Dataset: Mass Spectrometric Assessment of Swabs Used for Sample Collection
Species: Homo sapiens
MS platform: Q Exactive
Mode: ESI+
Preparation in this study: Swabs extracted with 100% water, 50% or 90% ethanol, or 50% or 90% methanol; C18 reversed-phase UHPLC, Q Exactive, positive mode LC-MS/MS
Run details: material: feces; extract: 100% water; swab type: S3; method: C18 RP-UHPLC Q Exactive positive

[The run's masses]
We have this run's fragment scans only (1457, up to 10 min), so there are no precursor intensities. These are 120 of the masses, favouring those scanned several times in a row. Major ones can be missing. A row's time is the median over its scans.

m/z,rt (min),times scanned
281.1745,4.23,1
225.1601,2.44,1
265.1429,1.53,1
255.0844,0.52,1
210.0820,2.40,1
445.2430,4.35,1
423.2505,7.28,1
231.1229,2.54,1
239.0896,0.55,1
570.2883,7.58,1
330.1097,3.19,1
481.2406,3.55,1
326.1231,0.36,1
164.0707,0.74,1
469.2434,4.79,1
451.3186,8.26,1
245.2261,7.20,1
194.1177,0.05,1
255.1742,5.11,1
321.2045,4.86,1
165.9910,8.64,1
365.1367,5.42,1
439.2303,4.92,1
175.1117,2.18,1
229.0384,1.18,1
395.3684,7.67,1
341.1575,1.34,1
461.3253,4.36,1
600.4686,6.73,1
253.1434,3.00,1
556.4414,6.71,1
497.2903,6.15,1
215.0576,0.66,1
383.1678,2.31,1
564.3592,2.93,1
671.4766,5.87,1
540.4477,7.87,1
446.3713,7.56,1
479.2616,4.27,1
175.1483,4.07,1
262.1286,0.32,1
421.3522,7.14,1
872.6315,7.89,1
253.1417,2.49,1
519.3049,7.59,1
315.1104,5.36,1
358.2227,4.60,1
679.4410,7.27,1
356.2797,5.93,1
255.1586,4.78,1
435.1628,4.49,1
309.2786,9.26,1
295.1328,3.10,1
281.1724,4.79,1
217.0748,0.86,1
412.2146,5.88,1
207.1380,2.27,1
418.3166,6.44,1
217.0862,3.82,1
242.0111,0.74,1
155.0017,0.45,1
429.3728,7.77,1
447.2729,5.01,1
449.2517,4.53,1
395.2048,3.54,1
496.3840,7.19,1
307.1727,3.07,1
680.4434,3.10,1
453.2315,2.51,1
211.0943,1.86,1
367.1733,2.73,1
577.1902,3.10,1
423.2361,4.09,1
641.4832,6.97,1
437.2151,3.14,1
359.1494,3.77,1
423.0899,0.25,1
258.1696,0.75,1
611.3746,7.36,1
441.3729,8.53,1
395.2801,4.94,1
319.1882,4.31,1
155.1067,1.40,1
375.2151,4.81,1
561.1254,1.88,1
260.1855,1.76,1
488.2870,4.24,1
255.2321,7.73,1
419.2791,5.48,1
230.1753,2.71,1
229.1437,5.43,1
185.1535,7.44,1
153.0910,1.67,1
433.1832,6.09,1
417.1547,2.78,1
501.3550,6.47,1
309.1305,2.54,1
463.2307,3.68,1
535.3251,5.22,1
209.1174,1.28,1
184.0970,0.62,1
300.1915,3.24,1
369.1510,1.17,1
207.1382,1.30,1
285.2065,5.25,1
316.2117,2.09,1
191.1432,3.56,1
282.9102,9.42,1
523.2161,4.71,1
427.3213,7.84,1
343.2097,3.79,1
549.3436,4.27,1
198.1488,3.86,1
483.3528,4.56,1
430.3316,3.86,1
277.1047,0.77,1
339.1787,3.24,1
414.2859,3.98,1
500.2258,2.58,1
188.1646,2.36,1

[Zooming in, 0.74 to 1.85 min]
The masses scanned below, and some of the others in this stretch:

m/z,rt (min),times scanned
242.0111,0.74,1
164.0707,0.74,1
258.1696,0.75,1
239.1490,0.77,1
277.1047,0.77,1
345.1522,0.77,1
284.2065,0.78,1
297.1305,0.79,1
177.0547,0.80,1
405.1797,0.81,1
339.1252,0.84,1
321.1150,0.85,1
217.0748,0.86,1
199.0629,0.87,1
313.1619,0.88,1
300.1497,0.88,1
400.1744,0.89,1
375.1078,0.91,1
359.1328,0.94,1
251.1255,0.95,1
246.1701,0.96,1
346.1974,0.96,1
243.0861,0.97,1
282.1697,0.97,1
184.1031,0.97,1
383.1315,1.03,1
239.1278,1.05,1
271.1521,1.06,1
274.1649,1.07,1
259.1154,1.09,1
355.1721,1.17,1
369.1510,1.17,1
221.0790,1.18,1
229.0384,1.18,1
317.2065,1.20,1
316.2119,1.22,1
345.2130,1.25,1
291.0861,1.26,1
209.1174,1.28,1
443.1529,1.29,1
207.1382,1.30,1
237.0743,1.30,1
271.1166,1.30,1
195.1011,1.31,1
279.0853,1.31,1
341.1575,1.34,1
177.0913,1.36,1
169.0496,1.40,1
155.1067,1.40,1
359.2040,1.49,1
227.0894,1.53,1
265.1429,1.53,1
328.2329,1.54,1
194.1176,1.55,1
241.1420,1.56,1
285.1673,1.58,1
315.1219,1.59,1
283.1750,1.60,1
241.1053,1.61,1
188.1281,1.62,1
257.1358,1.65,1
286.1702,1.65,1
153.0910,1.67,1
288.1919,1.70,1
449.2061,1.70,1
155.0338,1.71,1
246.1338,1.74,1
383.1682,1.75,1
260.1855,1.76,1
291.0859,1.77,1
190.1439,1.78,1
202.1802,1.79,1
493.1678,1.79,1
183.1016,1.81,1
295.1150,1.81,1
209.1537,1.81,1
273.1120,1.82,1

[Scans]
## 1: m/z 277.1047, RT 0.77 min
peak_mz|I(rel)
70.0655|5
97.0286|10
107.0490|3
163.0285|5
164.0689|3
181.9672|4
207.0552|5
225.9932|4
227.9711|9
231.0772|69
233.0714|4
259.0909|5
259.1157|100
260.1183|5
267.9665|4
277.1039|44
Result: Best ion formula, uncertain: C10H22KO6+. Another ion of the same compound would help confirm this. Some main peaks are unassigned, so the spectrum may be mixed.

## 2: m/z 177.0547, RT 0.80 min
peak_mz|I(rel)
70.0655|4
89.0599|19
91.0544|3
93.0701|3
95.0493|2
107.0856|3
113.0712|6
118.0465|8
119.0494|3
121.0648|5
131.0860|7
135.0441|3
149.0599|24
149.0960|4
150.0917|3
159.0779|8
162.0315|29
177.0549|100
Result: Mass differences fit CO to 149.0599, C2H2O to 135.0441, C3H2O3 to 91.0544. Fragments with one fitting formula: 121.0648 C8H9O+, 113.0712 C5H9N2O+, 95.0493 C6H7O+, 91.0544 C7H7+, 70.0655 C4H8N+.

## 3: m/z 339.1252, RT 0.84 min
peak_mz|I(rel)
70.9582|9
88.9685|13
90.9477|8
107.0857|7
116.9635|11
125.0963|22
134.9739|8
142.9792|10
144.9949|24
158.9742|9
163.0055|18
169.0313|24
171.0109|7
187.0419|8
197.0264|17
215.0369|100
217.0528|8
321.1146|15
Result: Reads as iron adduct ion (FeC16H27O4+).

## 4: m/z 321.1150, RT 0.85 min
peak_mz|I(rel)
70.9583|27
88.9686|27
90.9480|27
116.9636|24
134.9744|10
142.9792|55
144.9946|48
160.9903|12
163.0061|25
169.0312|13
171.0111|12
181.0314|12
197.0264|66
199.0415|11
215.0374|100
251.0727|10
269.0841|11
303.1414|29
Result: Reads as iron adduct ion (FeC16H25O3+).

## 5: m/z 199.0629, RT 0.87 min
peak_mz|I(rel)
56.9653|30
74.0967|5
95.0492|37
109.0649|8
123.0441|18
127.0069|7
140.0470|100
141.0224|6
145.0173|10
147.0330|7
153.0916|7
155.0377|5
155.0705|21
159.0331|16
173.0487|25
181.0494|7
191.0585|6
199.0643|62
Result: Fragments with one fitting formula: 109.0649 C7H9O+, 95.0492 C6H7O+.

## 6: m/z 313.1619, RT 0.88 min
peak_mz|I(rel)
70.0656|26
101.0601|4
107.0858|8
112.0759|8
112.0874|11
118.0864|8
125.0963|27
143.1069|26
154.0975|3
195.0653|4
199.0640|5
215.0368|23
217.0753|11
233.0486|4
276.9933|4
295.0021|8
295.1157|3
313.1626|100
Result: Formula candidates: C12H21N6O4+ 0.14. Fragments with one fitting formula: 154.0975 C7H12N3O+, 143.1069 C8H15O2+, 125.0963 C8H13O+, 118.0864 C5H12NO2+, 112.0874 C5H10N3+, 112.0759 C6H10NO+, 107.0858 C8H11+, 101.0601 C5H9O2+, 70.0656 C4H8N+. Commonly read as 70.0656 (proline immonium), though other structures fit.

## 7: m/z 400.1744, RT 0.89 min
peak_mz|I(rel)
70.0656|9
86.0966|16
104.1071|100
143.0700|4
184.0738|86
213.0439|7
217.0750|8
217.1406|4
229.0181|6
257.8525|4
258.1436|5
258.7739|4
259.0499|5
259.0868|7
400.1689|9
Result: A weak lead: LPC 7:1;O2, C15H30NO9P, [M+H]+.
Annotated peaks:
70.0656 C4H8N+
86.0966 C5H12N+
104.1071 C5H14NO+
143.0700 C7H11O3+
184.0738 C5H15NO4P+
400.1689 C15H31NO9P+ (precursor)

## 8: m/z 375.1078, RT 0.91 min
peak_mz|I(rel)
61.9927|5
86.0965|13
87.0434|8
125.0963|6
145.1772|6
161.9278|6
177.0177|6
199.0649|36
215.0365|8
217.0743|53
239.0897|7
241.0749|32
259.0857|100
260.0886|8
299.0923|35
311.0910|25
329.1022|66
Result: Mass differences fit CH2O2 to 329.1022. Fragments with one fitting formula: 125.0963 C8H13O+, 86.0965 C5H12N+.

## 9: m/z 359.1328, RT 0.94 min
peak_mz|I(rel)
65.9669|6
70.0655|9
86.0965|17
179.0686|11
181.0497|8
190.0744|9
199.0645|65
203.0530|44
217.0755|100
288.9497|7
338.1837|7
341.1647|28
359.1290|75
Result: Mass differences fit C6H12O6 to 179.0686. Fragments with one fitting formula: 86.0965 C5H12N+, 70.0655 C4H8N+. Commonly read as 86.0965 (leucine or isoleucine immonium), though other structures fit.

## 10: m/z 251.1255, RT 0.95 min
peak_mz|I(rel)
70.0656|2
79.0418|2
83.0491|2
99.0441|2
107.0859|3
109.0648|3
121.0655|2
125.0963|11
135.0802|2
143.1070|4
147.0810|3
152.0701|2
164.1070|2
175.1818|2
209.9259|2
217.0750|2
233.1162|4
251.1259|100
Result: Mass differences fit H2O to 233.1162. Fragments with one fitting formula: 143.1070 C8H15O2+, 125.0963 C8H13O+, 109.0648 C7H9O+, 107.0859 C8H11+, 99.0441 C5H7O2+, 83.0491 C5H7O+, 70.0656 C4H8N+. Commonly read as 70.0656 (proline immonium), though other structures fit.

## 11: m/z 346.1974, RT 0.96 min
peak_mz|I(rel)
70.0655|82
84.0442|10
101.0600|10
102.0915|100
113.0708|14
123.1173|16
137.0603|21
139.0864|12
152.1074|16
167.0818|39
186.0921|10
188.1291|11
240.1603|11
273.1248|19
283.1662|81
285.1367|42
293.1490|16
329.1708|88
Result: Best ion formula, uncertain: C15H28N3O6+. This spectrum alone may not be enough to confirm it.
Annotated peaks:
70.0655 C4H8N+
84.0442 C4H6NO+
101.0600 C5H9O2+
102.0915 C5H12NO+
113.0708 C5H9N2O+
123.1173 C9H15+
137.0603 C8H9O2+
139.0864 C7H11N2O+
152.1074 C9H14NO+
167.0818 C8H11N2O2+
186.0921 C12H12NO+
188.1291 C9H18NO3+
240.1603 C13H22NO3+
283.1662 C14H23N2O4+ (CH5NO2 lost)
293.1490 C15H21N2O4+ (2 H2O + NH3 lost)
329.1708 C15H25N2O6+ (NH3 lost)

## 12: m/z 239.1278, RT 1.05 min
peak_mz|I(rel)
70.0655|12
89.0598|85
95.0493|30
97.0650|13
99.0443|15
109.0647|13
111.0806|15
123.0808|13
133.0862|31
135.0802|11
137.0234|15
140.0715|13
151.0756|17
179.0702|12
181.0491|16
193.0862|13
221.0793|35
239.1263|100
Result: Mass differences fit C2H6O to 193.0862. Fragments with one fitting formula: 133.0862 C6H13O3+, 123.0808 C8H11O+, 111.0806 C7H11O+, 109.0647 C7H9O+, 99.0443 C5H7O2+, 97.0650 C6H9O+, 95.0493 C6H7O+, 89.0598 C4H9O2+, 70.0655 C4H8N+. Commonly read as 133.0862 (polyethylene glycol unit), 89.0598 (polyethylene glycol unit), though other structures fit.

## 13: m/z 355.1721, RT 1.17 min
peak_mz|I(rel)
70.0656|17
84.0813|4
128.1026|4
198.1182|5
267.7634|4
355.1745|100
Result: Fragments with one fitting formula: 84.0813 C5H10N+, 70.0656 C4H8N+. Commonly read as 84.0813 (lysine or pipecolate immonium), 70.0656 (proline immonium), though other structures fit.

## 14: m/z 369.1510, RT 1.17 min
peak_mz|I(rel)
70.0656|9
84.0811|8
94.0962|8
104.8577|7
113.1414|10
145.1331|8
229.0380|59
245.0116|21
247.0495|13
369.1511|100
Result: Fragments with one fitting formula: 84.0811 C5H10N+, 70.0656 C4H8N+.

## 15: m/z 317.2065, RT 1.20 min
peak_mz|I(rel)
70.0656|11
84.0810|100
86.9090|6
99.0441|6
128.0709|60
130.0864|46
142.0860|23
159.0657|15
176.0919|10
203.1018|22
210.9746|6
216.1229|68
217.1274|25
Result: Likely formula C15H28N2O5 ([M+H]+, ion C15H29N2O5+). Class: Carboxylic acids and derivatives.
Annotated peaks:
70.0656 C4H8N+
84.0810 C5H10N+
99.0441 C5H7O2+
128.0709 C6H10NO2+
130.0864 C6H12NO2+
142.0860 C7H12NO2+
159.0657 C7H11O4+
176.0919 C7H14NO4+
216.1229 C10H18NO4+

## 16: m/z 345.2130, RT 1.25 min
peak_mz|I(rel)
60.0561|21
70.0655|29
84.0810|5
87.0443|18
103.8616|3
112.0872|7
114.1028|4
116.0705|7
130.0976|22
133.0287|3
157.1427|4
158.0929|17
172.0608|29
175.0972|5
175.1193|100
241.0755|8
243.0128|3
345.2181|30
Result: Best ion formula, uncertain: C15H29N4O5+.
Annotated peaks:
70.0655 C4H8N+
84.0810 C5H10N+
87.0443 C4H7O2+
112.0872 C5H10N3+
116.0705 C5H10NO2+
130.0976 C5H12N3O+
158.0929 C6H12N3O2+
172.0608 C7H10NO4+
175.1193 C6H15N4O2+
Ranked candidates for C15H28N4O5 [M+H]+:
N=C(N)NCCCC(NC(=O)CCCCCCCC(=O)O)C(=O)O (in silico), p=0.14
something else, p=0.86

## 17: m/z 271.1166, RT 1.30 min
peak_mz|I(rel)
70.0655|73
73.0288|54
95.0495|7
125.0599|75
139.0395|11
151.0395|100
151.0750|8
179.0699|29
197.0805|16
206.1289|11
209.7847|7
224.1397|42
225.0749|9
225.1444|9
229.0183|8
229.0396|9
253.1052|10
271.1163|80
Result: Mass differences fit C6H10O4 to 125.0599. Fragments with one fitting formula: 139.0395 C7H7O3+, 125.0599 C7H9O2+, 95.0495 C6H7O+, 73.0288 C3H5O2+, 70.0655 C4H8N+. Commonly read as 70.0655 (proline immonium), though other structures fit.

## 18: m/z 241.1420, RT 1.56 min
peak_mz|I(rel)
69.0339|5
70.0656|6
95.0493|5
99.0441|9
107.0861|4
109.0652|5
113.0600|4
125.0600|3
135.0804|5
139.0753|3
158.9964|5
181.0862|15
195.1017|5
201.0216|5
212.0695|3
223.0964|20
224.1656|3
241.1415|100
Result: Fragments with one fitting formula: 135.0804 C9H11O+, 125.0600 C7H9O2+, 113.0600 C6H9O2+, 109.0652 C7H9O+, 107.0861 C8H11+, 99.0441 C5H7O2+, 95.0493 C6H7O+, 70.0656 C4H8N+, 69.0339 C4H5O+. Commonly read as 70.0656 (proline immonium), though other structures fit.

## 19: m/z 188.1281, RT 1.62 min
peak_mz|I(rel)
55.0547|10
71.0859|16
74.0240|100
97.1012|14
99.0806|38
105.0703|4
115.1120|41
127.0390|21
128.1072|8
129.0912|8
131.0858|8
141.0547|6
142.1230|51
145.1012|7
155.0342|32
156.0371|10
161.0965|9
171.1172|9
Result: [M+H]+ of C9H17NO3; best candidate, uncertain: 2-amino-4-oxononanoic acid, CCCCCC(=O)CC(N)C(=O)O. Class: Carboxylic acids and derivatives.
Annotated peaks:
55.0547 C4H7+
71.0859 C5H11+
74.0240 C2H4NO2+
97.1012 C7H13+ (C2H5NO3 lost)
99.0806 C6H11O+ (C3H7NO2 lost)
115.1120 C7H15O+ (C2H3NO2 lost)
128.1072 C7H14NO+ (C2H4O2 lost)
129.0912 C7H13O2+ (C2H5NO lost)
142.1230 C8H16NO+ (CH2O2 lost)
Ranked candidates for C9H17NO3 [M+H]+:
2-amino-4-oxononanoic acid, CCCCCC(=O)CC(N)C(=O)O, p=0.68
something else, p=0.32

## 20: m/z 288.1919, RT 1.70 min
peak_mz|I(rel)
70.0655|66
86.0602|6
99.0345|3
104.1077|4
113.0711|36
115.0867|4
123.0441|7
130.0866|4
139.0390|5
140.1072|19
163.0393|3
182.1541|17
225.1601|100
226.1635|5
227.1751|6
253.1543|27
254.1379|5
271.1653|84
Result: Level 3: related to the [M+H]+ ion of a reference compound, CC(CO)NC(CCCNC(N)=O)C(=O)O, with +C4H6 (+54.0470 Da). Ion C13H26N3O4+, neutral C13H25N3O4. Treat the relationship as a lead only.
Annotated peaks:
70.0655 C4H8N+
86.0602 C4H8NO+
113.0711 C5H9N2O+
115.0867 C5H11N2O+
140.1072 C8H14NO+
182.1541 C11H20NO+
225.1601 C12H21N2O2+ (CH5NO2 lost)
227.1751 C12H23N2O2+ (CH3NO2 lost)
253.1543 C13H21N2O3+ (H2O + NH3 lost)
271.1653 C13H23N2O4+ (NH3 lost)

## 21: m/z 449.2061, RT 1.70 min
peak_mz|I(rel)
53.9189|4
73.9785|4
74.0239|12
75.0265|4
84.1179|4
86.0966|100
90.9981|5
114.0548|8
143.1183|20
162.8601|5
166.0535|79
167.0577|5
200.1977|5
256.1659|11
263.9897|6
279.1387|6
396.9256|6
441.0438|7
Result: Likely formula C18H32N4O7S ([M+H]+, ion C18H33N4O7S+). Class: Polypeptides.
Annotated peaks:
74.0239 C2H4NO2+
86.0966 C5H12N+
114.0548 C5H8NO2+
143.1183 C7H15N2O+
166.0535 C5H12NO3S+
256.1659 C12H22N3O3+
279.1387 C11H23N2O4S+
Ranked candidates for C18H32N4O7S [M+H]+:
CC(=O)NC(C)C(=O)NCC(=O)NC(CC(C)C)C(=O)NC(CCS(C)=O)C(=O)O (in silico), p=0.06
CCC(C)C(NC(=O)CNC(=O)C(C)NC(C)=O)C(=O)NC(CCS(C)=O)C(=O)O (in silico), p=0.04
something else, p=0.90

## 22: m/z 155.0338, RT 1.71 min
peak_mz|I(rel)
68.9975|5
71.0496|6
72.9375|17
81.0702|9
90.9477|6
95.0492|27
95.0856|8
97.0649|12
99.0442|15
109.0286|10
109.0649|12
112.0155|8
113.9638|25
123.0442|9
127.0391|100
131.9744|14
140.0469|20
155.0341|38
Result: Likely formula C7H6O4 ([M+H]+, ion C7H7O4+).
Annotated peaks:
68.9975 C3HO2+ (C4H6O2 lost)
71.0496 C4H7O+ (C3O3 lost)
99.0442 C5H7O2+ (C2O2 lost)
109.0286 C6H5O2+ (CH2O2 lost)
127.0391 C6H7O3+ (CO lost)
155.0341 C7H7O4+ (precursor)

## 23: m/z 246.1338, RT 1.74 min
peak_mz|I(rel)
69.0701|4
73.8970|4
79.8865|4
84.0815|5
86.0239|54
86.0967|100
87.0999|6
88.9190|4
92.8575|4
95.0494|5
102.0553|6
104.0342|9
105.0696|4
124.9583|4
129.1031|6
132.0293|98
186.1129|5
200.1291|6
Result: Likely formula C11H19NO5 ([M+H]+, ion C11H20NO5+). Class: Carboxylic acids and derivatives.
Annotated peaks:
84.0815 C5H10N+
86.0239 C3H4NO2+
86.0967 C5H12N+
95.0494 C6H7O+
102.0553 C4H8NO2+
104.0342 C3H6NO3+
132.0293 C4H6NO4+
186.1129 C9H16NO3+ (C2H4O2 lost)
200.1291 C10H18NO3+ (CH2O2 lost)
Ranked candidates for C11H19NO5 [M+H]+:
CCCCCC(=O)CC(NCC(=O)O)C(=O)O (in silico), p=0.20
something else, p=0.80

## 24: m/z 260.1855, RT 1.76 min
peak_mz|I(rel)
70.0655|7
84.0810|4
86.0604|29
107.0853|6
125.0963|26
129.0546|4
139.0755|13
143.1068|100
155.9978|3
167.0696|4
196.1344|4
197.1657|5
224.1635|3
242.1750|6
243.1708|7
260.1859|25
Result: Ion formula C13H26NO4+; adduct and structure open.
Annotated peaks:
70.0655 C4H8N+
86.0604 C4H8NO+
107.0853 C8H11+
125.0963 C8H13O+
129.0546 C6H9O3+
139.0755 C8H11O2+
143.1068 C8H15O2+
196.1344 C11H18NO2+
242.1750 C13H24NO3+ (H2O lost)
260.1859 C13H26NO4+ (precursor)

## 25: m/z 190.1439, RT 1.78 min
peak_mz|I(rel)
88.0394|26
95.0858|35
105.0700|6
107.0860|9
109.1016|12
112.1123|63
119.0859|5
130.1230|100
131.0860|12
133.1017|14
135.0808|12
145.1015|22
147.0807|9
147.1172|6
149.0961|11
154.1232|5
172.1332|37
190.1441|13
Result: Likely formula C9H19NO3 ([M+H]+, ion C9H20NO3+). Class: Carboxylic acids and derivatives.
Annotated peaks:
88.0394 C3H6NO2+
95.0858 C7H11+
105.0700 C8H9+
107.0860 C8H11+
109.1016 C8H13+
112.1123 C7H14N+ (C2H6O3 lost)
119.0859 C9H11+
130.1230 C7H16NO+ (C2H4O2 lost)
154.1232 C9H16NO+ (2 H2O lost)
172.1332 C9H18NO2+ (H2O lost)
190.1441 C9H20NO3+ (precursor)
Ranked candidates for C9H19NO3 [M+H]+:
CCCCCC(O)C(N)CC(=O)O (in silico), p=0.13
something else, p=0.87

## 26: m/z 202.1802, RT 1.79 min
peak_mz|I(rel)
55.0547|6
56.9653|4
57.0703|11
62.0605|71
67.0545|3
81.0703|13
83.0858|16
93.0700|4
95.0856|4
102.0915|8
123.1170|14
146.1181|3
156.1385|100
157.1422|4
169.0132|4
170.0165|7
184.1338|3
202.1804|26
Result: Likely formula C11H23NO2 ([M+H]+, ion C11H24NO2+). A better scan would help confirm this.
Annotated peaks:
55.0547 C4H7+
57.0703 C4H9+
62.0605 C2H8NO+
81.0703 C6H9+
83.0858 C6H11+
93.0700 C7H9+
95.0856 C7H11+
102.0915 C5H12NO+
123.1170 C9H15+
156.1385 C9H18NO+ (C2H6O lost)
202.1804 C11H24NO2+ (precursor)
Ranked candidates for C11H23NO2 [M+H]+:
N-(2-hydroxyethyl)nonanamide, CCCCCCCCC(=O)NCCO, p=0.35
4-Hydroxy-1-(2-hydroxyethyl)-2,2,6,6-tetramethylpiperidine, CC1(C)CC(O)CC(C)(C)N1CCO, p=0.05
N-(2-hydroxyethyl)-7-methyloctanamide, CC(C)CCCCCC(=O)NCCO, p=0.04
something else, p=0.56

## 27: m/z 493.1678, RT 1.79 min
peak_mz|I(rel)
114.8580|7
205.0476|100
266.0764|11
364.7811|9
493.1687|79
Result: Likely formula C22H30O11 ([M+Na]+, ion C22H30NaO11+). A better scan would help confirm this.
Annotated peaks:
205.0476 C9H10NaO4+
266.0764 C11H15NaO6+•
493.1687 C22H30NaO11+ (precursor)
Ranked candidates for C22H30O11 [M+Na]+:
COc1cc(C(O)C(CO)Oc2c(OC)cc(C(O)C(O)CO)cc2OC)cc(OC)c1O (in silico), p=0.13
something else, p=0.87

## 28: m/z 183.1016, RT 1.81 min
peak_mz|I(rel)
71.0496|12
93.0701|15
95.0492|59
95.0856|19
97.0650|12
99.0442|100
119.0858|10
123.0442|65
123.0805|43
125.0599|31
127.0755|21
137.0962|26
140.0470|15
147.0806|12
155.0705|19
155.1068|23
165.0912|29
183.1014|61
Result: Ion formula C10H15O3+; adduct and structure open.
Annotated peaks:
71.0496 C4H7O+
93.0701 C7H9+ (C3H6O3 lost)
95.0492 C6H7O+ (C4H8O2 lost)
95.0856 C7H11+ (C3H4O3 lost)
97.0650 C6H9O+ (C4H6O2 lost)
99.0442 C5H7O2+ (C5H8O lost)
119.0858 C9H11+ (CH2O2 + H2O lost)
123.0442 C7H7O2+ (C3H8O lost)
123.0805 C8H11O+ (C2H4O2 lost)
125.0599 C7H9O2+ (C3H6O lost)
127.0755 C7H11O2+ (C3H4O lost)
137.0962 C9H13O+ (CH2O2 lost)
140.0470 C7H8O3+•
147.0806 C10H11O+ (2 H2O lost)
155.0705 C8H11O3+ (C2H4 lost)
155.1068 C9H15O2+ (CO lost)
165.0912 C10H13O2+ (H2O lost)
183.1014 C10H15O3+ (precursor)

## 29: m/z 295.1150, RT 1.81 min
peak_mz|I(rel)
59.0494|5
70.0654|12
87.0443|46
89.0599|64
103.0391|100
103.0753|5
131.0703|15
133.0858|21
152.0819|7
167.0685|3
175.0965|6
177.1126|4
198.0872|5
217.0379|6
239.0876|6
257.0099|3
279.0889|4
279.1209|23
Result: Formula candidates: C11H15N6O4+ 0.47. Fragments with one fitting formula: 152.0819 C7H10N3O+, 133.0858 C6H13O3+, 131.0703 C6H11O3+, 103.0753 C5H11O2+, 103.0391 C4H7O3+, 89.0599 C4H9O2+, 87.0443 C4H7O2+, 70.0654 C4H8N+. Commonly read as 133.0858 (polyethylene glycol unit), 89.0599 (polyethylene glycol unit), though other structures fit.

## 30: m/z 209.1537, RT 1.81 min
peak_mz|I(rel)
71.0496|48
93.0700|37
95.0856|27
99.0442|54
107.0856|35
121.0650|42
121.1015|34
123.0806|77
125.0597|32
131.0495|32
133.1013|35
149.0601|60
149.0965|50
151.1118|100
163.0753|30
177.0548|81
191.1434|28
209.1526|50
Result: Likely formula C13H20O2 ([M+H]+, ion C13H21O2+).
Annotated peaks:
71.0496 C4H7O+
93.0700 C7H9+
95.0856 C7H11+
99.0442 C5H7O2+
107.0856 C8H11+
121.0650 C8H9O+ (C5H12O lost)
121.1015 C9H13+ (C4H8O2 lost)
123.0806 C8H11O+ (C5H10O lost)
125.0597 C7H9O2+ (C6H12 lost)
133.1013 C10H13+ (C3H8O2 lost)
149.0965 C10H13O+ (C3H8O lost)
151.1118 C10H15O+ (C3H6O lost)
191.1434 C13H19O+ (H2O lost)
209.1526 C13H21O2+ (precursor)

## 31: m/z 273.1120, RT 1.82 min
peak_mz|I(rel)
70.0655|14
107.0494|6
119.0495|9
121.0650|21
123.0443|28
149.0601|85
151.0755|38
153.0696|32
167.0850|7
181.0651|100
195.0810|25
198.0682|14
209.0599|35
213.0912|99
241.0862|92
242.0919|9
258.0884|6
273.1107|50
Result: Mass differences fit CH4O to 241.0862, C2H4O2 to 213.0912. Fragments with one fitting formula: 123.0443 C7H7O2+, 121.0650 C8H9O+, 107.0494 C7H7O+, 70.0655 C4H8N+.

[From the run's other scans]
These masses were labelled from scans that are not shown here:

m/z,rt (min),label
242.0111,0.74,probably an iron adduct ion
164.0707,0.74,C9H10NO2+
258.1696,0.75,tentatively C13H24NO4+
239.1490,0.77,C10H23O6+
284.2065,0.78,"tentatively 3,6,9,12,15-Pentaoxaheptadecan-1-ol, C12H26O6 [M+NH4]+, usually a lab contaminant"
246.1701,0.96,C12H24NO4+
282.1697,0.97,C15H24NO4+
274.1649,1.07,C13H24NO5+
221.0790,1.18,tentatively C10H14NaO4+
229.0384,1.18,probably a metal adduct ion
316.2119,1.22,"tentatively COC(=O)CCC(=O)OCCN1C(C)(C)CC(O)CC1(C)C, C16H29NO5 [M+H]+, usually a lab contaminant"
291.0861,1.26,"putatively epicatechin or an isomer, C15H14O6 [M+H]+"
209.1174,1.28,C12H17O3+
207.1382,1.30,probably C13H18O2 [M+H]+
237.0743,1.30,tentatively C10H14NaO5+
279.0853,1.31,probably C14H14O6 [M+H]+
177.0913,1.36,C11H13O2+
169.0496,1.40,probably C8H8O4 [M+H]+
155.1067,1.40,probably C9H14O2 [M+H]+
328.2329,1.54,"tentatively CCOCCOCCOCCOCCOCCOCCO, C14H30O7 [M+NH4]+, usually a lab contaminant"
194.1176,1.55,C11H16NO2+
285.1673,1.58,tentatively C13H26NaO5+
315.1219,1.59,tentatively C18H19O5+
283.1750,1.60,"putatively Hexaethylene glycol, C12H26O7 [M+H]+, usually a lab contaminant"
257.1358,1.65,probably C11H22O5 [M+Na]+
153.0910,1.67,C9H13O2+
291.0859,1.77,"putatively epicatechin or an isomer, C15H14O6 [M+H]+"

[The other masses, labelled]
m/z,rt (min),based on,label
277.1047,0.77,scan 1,tentatively C10H22KO6+ (the spectrum may be mixed)
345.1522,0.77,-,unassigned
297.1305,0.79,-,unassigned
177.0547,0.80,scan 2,unassigned
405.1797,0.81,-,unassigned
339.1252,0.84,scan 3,probably an iron adduct ion
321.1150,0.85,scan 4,probably an iron adduct ion
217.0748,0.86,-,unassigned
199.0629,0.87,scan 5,unassigned
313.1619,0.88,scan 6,unassigned
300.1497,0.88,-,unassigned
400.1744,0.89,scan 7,"tentatively LPC 7:1;O2, C15H30NO9P [M+H]+"
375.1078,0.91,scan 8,unassigned
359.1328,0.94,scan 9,unassigned
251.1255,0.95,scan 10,unassigned
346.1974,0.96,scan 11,tentatively C15H28N3O6+
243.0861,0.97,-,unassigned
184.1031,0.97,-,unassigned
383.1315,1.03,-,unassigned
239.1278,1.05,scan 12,unassigned
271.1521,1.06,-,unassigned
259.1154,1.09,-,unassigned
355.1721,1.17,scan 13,unassigned
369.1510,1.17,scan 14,unassigned
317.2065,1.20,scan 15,probably C15H28N2O5 [M+H]+
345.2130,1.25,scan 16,tentatively C15H29N4O5+
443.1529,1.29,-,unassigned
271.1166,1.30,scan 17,unassigned
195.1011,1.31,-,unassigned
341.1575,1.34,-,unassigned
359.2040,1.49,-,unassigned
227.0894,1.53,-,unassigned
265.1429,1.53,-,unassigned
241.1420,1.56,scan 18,unassigned
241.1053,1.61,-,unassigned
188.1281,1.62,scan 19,"tentatively 2-amino-4-oxononanoic acid, C9H17NO3 [M+H]+"
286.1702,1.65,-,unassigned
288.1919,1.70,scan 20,probably C13H25N3O4 [M+H]+
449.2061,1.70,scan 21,probably C18H32N4O7S [M+H]+
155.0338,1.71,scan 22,probably C7H6O4 [M+H]+
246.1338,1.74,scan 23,probably C11H19NO5 [M+H]+
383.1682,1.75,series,"likely a PEG-type polymer or detergent, one of a series with steps of C2H4O"
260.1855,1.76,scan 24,C13H26NO4+
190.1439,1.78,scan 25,probably C9H19NO3 [M+H]+
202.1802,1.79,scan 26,probably C11H23NO2 [M+H]+
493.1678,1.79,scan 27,probably C22H30O11 [M+Na]+
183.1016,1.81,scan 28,C10H15O3+
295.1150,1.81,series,"likely a PEG-type polymer or detergent, one of a series with steps of C2H4O"
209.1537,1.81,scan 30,probably C13H20O2 [M+H]+
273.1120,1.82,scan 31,unassigned